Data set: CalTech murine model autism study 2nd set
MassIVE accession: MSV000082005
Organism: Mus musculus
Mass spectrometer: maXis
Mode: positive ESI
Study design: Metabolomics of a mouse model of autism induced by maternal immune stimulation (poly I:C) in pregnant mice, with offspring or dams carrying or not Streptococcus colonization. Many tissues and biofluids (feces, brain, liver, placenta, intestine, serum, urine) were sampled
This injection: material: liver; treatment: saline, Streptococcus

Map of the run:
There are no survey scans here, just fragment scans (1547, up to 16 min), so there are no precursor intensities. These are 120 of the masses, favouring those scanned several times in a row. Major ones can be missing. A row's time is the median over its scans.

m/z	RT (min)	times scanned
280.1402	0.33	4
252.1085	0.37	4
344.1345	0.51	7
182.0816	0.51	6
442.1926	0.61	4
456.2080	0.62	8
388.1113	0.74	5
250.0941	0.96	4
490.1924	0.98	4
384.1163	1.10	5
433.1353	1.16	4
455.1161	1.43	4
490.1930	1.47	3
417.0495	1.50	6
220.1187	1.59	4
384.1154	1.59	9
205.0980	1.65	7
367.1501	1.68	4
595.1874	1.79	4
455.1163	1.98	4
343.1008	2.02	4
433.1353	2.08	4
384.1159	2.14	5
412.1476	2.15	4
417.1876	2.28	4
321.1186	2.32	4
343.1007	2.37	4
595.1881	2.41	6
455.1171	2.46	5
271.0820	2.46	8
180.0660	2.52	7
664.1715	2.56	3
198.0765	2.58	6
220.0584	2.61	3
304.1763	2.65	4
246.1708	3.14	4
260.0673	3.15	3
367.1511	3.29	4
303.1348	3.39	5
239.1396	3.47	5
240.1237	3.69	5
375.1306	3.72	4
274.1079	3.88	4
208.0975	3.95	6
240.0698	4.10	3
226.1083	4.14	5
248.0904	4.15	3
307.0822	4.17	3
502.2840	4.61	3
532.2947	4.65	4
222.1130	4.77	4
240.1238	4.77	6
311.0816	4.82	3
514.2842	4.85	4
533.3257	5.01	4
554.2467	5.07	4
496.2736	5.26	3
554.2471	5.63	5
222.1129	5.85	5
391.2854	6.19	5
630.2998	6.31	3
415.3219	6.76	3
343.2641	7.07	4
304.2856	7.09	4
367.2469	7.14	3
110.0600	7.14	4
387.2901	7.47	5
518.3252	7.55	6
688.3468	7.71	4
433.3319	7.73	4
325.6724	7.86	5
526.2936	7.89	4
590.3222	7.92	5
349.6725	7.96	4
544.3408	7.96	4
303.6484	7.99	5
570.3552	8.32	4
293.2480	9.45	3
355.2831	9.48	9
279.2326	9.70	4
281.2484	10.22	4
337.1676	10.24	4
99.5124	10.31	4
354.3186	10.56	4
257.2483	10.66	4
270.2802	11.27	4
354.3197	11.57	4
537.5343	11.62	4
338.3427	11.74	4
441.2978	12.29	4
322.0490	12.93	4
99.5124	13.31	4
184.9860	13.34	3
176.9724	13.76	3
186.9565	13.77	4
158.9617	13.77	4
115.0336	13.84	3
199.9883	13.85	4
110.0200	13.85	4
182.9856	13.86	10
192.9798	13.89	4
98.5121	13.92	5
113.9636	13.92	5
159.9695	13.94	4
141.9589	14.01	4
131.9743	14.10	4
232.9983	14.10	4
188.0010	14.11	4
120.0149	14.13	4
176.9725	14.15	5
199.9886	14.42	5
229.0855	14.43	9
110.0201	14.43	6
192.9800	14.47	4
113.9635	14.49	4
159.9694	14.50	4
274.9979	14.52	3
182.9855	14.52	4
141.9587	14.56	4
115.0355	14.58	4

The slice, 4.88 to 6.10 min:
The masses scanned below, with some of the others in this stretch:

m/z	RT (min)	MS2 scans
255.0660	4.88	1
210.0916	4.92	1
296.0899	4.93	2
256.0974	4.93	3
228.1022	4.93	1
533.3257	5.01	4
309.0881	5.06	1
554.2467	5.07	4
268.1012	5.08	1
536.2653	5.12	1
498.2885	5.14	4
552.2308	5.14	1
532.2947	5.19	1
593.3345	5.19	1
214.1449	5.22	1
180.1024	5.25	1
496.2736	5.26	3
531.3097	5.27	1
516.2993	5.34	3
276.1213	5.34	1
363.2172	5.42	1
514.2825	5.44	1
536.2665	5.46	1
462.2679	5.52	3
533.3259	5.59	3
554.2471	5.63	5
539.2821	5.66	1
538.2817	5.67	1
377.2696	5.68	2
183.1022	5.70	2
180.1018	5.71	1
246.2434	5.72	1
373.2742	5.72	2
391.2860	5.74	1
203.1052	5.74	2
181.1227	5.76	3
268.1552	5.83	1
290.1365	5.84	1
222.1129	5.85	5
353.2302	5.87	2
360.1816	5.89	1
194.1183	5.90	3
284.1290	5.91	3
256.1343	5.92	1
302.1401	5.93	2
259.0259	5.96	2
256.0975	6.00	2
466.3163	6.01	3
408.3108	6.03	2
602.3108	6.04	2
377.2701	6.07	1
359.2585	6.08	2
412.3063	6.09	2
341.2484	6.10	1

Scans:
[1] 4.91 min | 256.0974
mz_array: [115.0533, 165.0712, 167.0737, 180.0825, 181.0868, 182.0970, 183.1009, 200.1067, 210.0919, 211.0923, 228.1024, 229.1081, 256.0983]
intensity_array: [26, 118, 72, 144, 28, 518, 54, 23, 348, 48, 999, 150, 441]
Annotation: Ion formula probably C15H14NO3+. Confidence 0.77.

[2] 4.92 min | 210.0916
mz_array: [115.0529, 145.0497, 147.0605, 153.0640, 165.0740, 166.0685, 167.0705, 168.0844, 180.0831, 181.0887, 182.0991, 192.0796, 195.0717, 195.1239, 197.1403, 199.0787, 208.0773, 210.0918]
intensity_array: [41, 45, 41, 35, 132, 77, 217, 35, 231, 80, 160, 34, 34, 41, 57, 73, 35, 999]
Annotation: The ion is C14H12NO+. This ion alone may not settle the call.

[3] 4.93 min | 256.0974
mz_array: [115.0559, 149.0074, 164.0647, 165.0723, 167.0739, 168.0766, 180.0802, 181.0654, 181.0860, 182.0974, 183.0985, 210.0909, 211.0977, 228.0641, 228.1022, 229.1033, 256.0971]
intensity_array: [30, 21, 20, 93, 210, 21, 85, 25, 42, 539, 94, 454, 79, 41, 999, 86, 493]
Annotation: Ion formula probably C15H14NO3+. Confidence 0.77.

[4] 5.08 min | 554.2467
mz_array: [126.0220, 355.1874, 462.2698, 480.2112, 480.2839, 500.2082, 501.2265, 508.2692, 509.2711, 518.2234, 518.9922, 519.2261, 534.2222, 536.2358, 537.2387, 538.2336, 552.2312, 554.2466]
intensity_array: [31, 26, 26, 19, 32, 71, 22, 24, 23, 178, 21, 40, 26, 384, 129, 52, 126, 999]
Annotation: Level 4: C27H33FN7O3P | [M+H]+.

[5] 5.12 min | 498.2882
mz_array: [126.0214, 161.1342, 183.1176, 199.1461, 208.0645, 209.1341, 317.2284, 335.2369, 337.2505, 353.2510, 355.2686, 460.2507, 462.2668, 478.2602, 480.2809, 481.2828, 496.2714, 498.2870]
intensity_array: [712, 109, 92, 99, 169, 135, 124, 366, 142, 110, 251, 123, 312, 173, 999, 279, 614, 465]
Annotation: The ion is C26H44NO6S+. Confidence 0.98. Class: Steroids and steroid derivatives. May be an in-source fragment.

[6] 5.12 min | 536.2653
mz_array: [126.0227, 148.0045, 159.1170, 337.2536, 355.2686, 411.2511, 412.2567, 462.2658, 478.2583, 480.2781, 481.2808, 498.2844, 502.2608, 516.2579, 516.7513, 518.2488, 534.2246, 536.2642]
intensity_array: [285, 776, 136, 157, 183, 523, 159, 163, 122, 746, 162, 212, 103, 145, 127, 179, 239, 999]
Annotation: Precursor loses C2H2O3 to 462.2658. C26H43NNaO7S+; most likely C26H43NO7S as [M+Na]+. No structure assigned. Confidence 0.74.

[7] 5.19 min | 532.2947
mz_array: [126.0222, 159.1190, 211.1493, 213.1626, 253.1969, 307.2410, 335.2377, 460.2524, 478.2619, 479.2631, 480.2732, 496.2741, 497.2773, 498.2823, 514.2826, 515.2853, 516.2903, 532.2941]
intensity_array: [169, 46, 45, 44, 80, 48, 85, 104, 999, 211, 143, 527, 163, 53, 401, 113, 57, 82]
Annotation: Precursor loses H2O to 514.2826, 2 H2O to 496.2741, 3 H2O to 478.2619. [M+H]+ of C26H45NO8S; a weak lead is CC(CC(O)C(=O)NCCS(=O)(=O)O)C1CCC2C3C(O)CC4CC(O)CCC4(C)C3CC(O)C12C or something close to it. Confidence 0.51. Class: Steroids and steroid derivatives.
Ranked candidates for C26H45NO8S [M+H]+: CC(CC(O)C(=O)NCCS(=O)(=O)O)C1CCC2C3C(O)CC4CC(O)CCC4(C)C3CC(O)C12C: 0.20 | CC(CC(O)C(=O)NCCS(=O)(=O)O)C1CC(O)C2C3C(O)CC4CC(O)CCC4(C)C3CCC12C: 0.03 | something else: 0.77

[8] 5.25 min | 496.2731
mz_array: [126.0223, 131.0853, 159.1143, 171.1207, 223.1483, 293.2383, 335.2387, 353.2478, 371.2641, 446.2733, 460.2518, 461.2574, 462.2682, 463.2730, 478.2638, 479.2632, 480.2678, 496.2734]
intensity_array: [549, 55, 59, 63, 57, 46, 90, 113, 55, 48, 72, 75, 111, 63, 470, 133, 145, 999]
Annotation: Appears at about the same time as scan 7, and the two masses fit one molecule, C26H45NO8S, as [M+H]+ there and [M+H-2H2O]+ here. So this ion is probably C26H42NO6S+.

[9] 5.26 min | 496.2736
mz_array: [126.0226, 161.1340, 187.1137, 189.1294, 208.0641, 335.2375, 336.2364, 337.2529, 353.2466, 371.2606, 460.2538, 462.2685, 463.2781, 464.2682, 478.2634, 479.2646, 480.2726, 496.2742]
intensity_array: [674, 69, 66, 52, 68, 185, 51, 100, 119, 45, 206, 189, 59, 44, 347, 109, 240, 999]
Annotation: Elutes with scan 7, and together they fit one molecule, C26H45NO8S, as [M+H]+ there and [M+H-2H2O]+ here. So this ion is probably C26H42NO6S+.

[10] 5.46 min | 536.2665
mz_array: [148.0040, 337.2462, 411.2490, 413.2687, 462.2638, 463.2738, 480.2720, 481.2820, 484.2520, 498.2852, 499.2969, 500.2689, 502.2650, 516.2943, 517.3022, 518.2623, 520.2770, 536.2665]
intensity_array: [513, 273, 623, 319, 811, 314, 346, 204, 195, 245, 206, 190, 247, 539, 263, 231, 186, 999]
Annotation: C26H43NNaO7S+; most likely C26H43NO7S as [M+Na]+. No structure assigned. Confidence 0.96. Class: Steroids and steroid derivatives.
Ranked candidates for C26H43NO7S [M+Na]+: 7-oxo-taurodeoxycholate, CC(CCC(=O)NCCS(=O)(=O)O)C1CCC2C3C(=O)CC4CC(O)CCC4(C)C3CC(O)C12C: 0.21 | something else: 0.79

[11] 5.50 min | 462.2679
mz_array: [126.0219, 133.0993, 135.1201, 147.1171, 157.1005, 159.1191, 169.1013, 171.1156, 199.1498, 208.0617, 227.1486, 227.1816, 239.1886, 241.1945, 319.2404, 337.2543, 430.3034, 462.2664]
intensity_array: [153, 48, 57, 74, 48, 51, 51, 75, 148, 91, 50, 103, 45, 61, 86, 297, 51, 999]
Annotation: Ion formula probably C26H40NO4S+. Confidence 0.55.

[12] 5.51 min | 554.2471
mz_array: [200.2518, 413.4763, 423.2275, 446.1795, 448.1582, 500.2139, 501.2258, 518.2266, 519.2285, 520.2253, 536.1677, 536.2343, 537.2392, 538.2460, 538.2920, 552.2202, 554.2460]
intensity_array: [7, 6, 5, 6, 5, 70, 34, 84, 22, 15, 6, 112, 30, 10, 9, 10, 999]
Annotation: Ion C26H30F2N9O3+; neutral C26H29F2N9O3, RDBE 16; structure open.

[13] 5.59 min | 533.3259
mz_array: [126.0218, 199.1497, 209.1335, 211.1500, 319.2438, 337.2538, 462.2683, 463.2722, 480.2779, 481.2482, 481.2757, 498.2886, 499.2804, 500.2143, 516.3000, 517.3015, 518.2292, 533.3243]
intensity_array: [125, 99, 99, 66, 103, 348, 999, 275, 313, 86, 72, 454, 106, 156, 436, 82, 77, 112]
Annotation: Level 3: C26H45NO7S | [M+NH4]+ | Taurocholic acid or isomer | CC(CCC(=O)NCCS(=O)(=O)O)C1CCC2C3C(O)CC4CC(O)CCC4(C)C3CC(O)C12C

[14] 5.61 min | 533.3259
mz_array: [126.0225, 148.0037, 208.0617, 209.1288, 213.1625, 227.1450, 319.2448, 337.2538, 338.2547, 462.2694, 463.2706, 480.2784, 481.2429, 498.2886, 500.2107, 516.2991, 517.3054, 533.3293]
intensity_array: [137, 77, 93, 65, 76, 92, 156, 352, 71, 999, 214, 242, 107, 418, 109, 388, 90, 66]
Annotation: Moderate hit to Taurocholic acid, CC(CCC(=O)NCCS(=O)(=O)O)C1CCC2C3C(O)CC4CC(O)CCC4(C)C3CC(O)C12C; C26H45NO7S as [M+NH4]+. The formula is firmer than the structure.

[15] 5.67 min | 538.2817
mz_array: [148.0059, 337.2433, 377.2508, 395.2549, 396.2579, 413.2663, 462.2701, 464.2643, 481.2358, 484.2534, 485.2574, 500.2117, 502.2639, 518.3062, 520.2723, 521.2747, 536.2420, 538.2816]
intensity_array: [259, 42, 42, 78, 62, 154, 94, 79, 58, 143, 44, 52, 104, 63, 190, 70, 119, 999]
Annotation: Appears at about the same time as scan 13, and together they fit one molecule, C26H45NO7S, as [M+NH4]+ there and [M+Na]+ here. Level 3: C26H45NO7S | [M+Na]+ | Taurocholic acid or isomer | CC(CCC(=O)NCCS(=O)(=O)O)C1CCC2C3C(O)CC4CC(O)CCC4(C)C3CC(O)C12C The isomer (((3a,7a,14a)-3,7,14-trihydroxy-24-oxocholan-24-yl)amino)ethanesulfonic acid (CC(CCC(=O)NCCS(=O)(=O)O)C1CCC2(O)C3C(O)CC4CC(O)CCC4(C)C3CCC12C) fits about as well. Class: Steroids and steroid derivatives.

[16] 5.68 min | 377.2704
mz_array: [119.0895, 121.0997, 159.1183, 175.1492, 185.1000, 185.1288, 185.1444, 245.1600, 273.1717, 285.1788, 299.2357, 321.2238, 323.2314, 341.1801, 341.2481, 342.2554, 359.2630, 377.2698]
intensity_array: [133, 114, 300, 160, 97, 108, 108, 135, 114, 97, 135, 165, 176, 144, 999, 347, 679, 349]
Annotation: The ion is C23H37O4+. Confidence 0.97. Class: Steroids and steroid derivatives.

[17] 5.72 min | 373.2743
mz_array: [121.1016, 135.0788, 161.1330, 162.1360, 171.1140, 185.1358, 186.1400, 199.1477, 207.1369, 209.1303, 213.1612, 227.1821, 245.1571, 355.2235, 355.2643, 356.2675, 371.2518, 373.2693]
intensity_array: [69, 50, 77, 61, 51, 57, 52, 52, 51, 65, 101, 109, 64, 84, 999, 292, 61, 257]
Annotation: The ion is C24H37O3+. Confidence 1.00. Class: Steroids and steroid derivatives.

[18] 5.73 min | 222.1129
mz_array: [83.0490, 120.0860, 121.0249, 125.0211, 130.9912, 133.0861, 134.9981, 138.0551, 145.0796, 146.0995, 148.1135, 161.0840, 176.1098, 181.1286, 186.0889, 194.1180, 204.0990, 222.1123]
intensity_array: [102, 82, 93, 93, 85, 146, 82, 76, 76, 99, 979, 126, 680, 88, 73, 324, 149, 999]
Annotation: C12H16NO3+; most likely C12H15NO3 as [M+H]+. No structure assigned. Confidence 0.91.

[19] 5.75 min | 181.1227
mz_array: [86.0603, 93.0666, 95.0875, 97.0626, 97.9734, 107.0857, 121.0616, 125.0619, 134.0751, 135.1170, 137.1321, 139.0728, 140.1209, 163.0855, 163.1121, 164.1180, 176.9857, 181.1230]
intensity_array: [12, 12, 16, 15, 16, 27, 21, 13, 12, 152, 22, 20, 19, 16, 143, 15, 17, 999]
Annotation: Precursor loses H2O to 163.1121, CO2 to 137.1321, CH2O2 to 135.1170. [M+H]+ of C11H16O2, probably Dihydroactinidiolide, CC1(C)CCCC2(C)OC(=O)C=C12. Confidence 0.77. Class: Benzofurans.
Ranked candidates for C11H16O2 [M+H]+: Dihydroactinidiolide, CC1(C)CCCC2(C)OC(=O)C=C12: 0.77 | something else: 0.23

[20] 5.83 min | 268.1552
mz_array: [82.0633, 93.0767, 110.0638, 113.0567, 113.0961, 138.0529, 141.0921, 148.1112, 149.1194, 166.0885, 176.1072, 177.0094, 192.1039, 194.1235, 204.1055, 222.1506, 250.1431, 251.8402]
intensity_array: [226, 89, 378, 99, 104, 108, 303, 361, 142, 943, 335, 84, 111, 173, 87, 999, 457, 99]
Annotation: Precursor loses CH2O2 to 222.1506. C14H22NO4+; most likely C14H21NO4 as [M+H]+. No structure assigned. Confidence 0.83.
Ranked candidates for C14H21NO4 [M+H]+: O=C(O)CCCCCN1C(=O)C2CCCCC2C1=O: 0.14 | CCCC(CN1C(=O)C2CC(C)CC2C1=O)C(=O)O: 0.03 | something else: 0.83

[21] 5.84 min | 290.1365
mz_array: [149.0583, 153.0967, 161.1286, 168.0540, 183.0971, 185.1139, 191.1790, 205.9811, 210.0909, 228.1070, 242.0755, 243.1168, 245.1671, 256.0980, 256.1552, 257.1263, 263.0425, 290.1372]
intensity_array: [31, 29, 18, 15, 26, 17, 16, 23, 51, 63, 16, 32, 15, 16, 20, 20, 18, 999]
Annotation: Elutes with scan 20, and together they fit one molecule, C14H21NO4, as [M+H]+ there and [M+Na]+ here. So this ion is probably C14H21NNaO4+.

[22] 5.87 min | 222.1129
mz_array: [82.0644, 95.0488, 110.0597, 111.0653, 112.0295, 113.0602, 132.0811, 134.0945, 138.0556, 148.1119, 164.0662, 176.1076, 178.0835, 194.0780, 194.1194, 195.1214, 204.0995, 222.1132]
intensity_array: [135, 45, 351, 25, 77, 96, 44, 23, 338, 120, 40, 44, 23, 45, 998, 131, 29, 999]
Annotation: C12H16NO3+; most likely C12H15NO3 as [M+H]+. No structure assigned. Confidence 0.79.

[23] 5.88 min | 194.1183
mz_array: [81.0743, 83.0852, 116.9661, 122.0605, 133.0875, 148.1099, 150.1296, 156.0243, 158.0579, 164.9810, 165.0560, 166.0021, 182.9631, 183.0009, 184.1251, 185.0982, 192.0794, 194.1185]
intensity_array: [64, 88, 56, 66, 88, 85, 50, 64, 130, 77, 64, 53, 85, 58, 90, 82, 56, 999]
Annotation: Precursor loses CO2 to 150.1296. C11H16NO2+; most likely C11H15NO2 as [M+H]+. No structure assigned.

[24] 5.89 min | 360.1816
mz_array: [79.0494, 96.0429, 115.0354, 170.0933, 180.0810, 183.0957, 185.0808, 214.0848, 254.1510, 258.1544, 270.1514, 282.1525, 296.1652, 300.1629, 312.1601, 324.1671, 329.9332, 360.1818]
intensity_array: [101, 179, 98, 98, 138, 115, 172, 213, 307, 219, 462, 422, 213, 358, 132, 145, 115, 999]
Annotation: Precursor loses CH2O2 + H2O to 296.1652. C20H26NO5+; most likely C20H25NO5 as [M+H]+. No structure assigned.

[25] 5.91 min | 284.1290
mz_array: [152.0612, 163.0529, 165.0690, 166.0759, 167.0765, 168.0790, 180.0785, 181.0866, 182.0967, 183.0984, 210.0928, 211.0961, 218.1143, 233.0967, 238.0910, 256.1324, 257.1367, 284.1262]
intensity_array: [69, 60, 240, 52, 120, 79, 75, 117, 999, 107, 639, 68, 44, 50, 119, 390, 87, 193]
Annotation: C17H18NO3+; most likely C17H17NO3 as [M+H]+. No structure assigned. Confidence 0.93.

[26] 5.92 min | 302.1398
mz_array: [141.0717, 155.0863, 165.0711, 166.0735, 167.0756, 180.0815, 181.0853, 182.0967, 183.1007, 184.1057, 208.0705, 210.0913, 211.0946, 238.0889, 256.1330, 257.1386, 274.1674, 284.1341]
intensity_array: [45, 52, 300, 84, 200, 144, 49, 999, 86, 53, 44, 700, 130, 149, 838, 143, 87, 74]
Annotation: Precursor loses CH2O2 to 256.1330. Ion formula probably C17H20NO4+. Confidence 0.78.

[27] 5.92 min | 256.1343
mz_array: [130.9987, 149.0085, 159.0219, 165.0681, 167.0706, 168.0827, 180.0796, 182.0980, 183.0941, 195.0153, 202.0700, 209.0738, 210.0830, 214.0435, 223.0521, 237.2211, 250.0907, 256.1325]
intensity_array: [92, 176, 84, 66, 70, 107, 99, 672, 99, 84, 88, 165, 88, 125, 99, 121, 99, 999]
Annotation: Ion formula probably C16H18NO2+.

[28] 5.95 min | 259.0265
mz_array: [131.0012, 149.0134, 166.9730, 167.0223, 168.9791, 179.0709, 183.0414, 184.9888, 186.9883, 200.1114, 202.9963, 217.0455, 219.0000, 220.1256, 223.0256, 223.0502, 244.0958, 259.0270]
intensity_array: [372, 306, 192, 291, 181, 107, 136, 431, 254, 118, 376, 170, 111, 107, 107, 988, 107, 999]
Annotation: Reads as iron adduct ion (FeC9H15O5+). A better scan would help confirm this. Confidence 0.76.

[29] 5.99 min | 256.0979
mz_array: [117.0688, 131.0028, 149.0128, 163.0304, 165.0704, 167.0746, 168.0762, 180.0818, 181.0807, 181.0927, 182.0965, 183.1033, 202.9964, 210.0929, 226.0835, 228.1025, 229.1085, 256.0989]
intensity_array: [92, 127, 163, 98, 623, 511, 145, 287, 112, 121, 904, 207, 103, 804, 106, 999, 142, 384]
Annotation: Precursor loses CO to 228.1025, CH2O2 to 210.0929, C2H2O3 to 182.0965. Tentatively O=Cc1ccc2n1C(Cc1ccccc1)C(=O)OC2 (C15H13NO3, [M+H]+). Confidence 0.59.
Ranked candidates for C15H13NO3 [M+H]+: O=Cc1ccc2n1C(Cc1ccccc1)C(=O)OC2: 0.59 | O=C(O)Cc1cc2c([nH]1)C(=O)c1ccccc1CC2: 0.04 | something else: 0.37

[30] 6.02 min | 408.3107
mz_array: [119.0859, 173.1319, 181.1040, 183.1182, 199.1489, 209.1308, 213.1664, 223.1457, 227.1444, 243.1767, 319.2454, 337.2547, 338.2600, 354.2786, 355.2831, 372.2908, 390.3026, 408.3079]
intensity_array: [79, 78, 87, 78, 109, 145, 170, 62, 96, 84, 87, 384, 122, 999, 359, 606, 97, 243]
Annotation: C24H42NO4+; most likely C24H41NO4 as [M+H]+. No structure assigned. Confidence 0.92. Class: Steroids and steroid derivatives.
Ranked candidates for C24H41NO4 [M+H]+: CC(CCC(N)=O)C1CCC2C3C(O)CC4CC(O)CCC4(C)C3CC(O)C12C: 0.49 | CC(CCC(=O)O)C1CCC2C3C(O)CC4CC(N)CCC4(C)C3CC(O)C12C: 0.06 | CC(CCC(N)=O)C1CCC2C3C(O)C(O)C4CC(O)CCC4(C)C3CCC12C (in silico): 0.03 | something else: 0.42

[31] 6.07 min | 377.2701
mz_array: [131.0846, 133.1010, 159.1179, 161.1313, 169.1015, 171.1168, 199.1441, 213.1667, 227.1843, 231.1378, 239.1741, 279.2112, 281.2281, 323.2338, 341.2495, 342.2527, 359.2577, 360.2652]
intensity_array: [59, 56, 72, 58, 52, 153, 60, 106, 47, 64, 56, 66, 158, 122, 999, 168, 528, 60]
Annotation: The ion is C23H37O4+. Confidence 0.99. Class: Steroids and steroid derivatives.

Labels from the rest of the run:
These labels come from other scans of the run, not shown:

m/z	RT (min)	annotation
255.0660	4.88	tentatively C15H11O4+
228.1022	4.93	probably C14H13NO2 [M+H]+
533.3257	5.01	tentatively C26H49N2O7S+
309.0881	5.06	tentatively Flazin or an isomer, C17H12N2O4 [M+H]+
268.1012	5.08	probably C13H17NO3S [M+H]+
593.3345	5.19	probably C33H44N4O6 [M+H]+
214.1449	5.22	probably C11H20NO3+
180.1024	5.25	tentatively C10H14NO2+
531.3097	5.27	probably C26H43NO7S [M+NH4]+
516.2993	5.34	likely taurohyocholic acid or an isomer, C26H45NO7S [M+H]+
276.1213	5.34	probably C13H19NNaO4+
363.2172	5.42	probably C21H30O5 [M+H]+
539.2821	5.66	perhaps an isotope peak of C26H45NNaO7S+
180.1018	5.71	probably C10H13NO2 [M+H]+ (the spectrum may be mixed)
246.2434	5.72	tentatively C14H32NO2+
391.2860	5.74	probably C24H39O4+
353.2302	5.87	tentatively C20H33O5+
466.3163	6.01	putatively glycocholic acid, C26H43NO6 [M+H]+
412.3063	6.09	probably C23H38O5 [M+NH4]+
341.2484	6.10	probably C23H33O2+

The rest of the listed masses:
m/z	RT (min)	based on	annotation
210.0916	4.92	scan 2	probably C14H12NO+
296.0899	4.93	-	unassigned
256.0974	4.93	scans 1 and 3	tentatively C15H14NO3+
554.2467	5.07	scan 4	probably C27H33FN7O3P [M+H]+
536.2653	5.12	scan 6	probably C26H43NO7S [M+Na]+
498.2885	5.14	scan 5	C26H44NO6S+
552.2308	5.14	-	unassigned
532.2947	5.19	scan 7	tentatively CC(CC(O)C(=O)NCCS(=O)(=O)O)C1CCC2C3C(O)CC4CC(O)CCC4(C)C3CC(O)C12C or an isomer, C26H45NO8S [M+H]+
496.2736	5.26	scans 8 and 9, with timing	probably [M+H-2H2O]+ of the molecule that gives 532.2947 (C26H45NO8S)
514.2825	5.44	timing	probably [M+H]+ of the molecule that gives 536.2665 (C26H43NO7S)
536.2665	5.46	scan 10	probably C26H43NO7S [M+Na]+
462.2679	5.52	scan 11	tentatively C26H40NO4S+
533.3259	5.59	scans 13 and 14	tentatively Taurocholic acid or an isomer, C26H45NO7S [M+NH4]+
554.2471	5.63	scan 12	C26H30F2N9O3+
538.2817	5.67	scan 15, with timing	probably [M+Na]+ of the molecule that gives 533.3259 (tentatively Taurocholic acid or an isomer)
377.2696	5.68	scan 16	C23H37O4+
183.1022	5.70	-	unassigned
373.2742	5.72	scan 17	C24H37O3+
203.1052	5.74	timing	probably [M+Na]+ of the molecule that gives 181.1227 (likely Dihydroactinidiolide)
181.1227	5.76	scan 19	likely Dihydroactinidiolide, C11H16O2 [M+H]+
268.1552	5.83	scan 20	probably C14H21NO4 [M+H]+
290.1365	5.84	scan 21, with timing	probably [M+Na]+ of the molecule that gives 268.1552 (C14H21NO4)
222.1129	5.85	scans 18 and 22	probably C12H15NO3 [M+H]+
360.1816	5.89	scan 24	probably C20H25NO5 [M+H]+
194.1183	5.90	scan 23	probably C11H15NO2 [M+H]+
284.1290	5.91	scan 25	probably C17H17NO3 [M+H]+
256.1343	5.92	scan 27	tentatively C16H18NO2+
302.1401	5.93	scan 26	tentatively C17H20NO4+
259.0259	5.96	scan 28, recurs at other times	probably an iron adduct ion (perhaps background, or a peak's tail)
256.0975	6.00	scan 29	tentatively O=Cc1ccc2n1C(Cc1ccccc1)C(=O)OC2, C15H13NO3 [M+H]+
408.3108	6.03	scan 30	probably C24H41NO4 [M+H]+
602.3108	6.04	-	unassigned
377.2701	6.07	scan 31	C23H37O4+
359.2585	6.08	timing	probably [M+H-2H2O]+ of the molecule that gives 412.3063 (C23H38O5)

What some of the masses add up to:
- At 5.19 min, 2 masses probably come from one molecule, tentatively CC(CC(O)C(=O)NCCS(=O)(=O)O)C1CCC2C3C(O)CC4CC(O)CCC4(C)C3CC(O)C12C or an isomer (C26H45NO8S): 532.2947 [M+H]+ and 496.2736 [M+H-2H2O]+.
- At 5.46 min, 2 masses probably come from one molecule, C26H43NO7S: 536.2665 [M+Na]+ and 514.2825 [M+H]+.
- At 5.59 min, 2 masses probably come from one molecule, tentatively Taurocholic acid or an isomer (C26H45NO7S): 533.3259 [M+NH4]+ and 538.2817 [M+Na]+.
- At 5.76 min, 2 masses probably come from one molecule, likely Dihydroactinidiolide (C11H16O2): 181.1227 [M+H]+ and 203.1052 [M+Na]+.
- At 5.83 min, 2 masses probably come from one molecule, C14H21NO4: 268.1552 [M+H]+ and 290.1365 [M+Na]+.
- At 6.09 min, 2 masses probably come from one molecule, C23H38O5: 412.3063 [M+NH4]+ and 359.2585 [M+H-2H2O]+.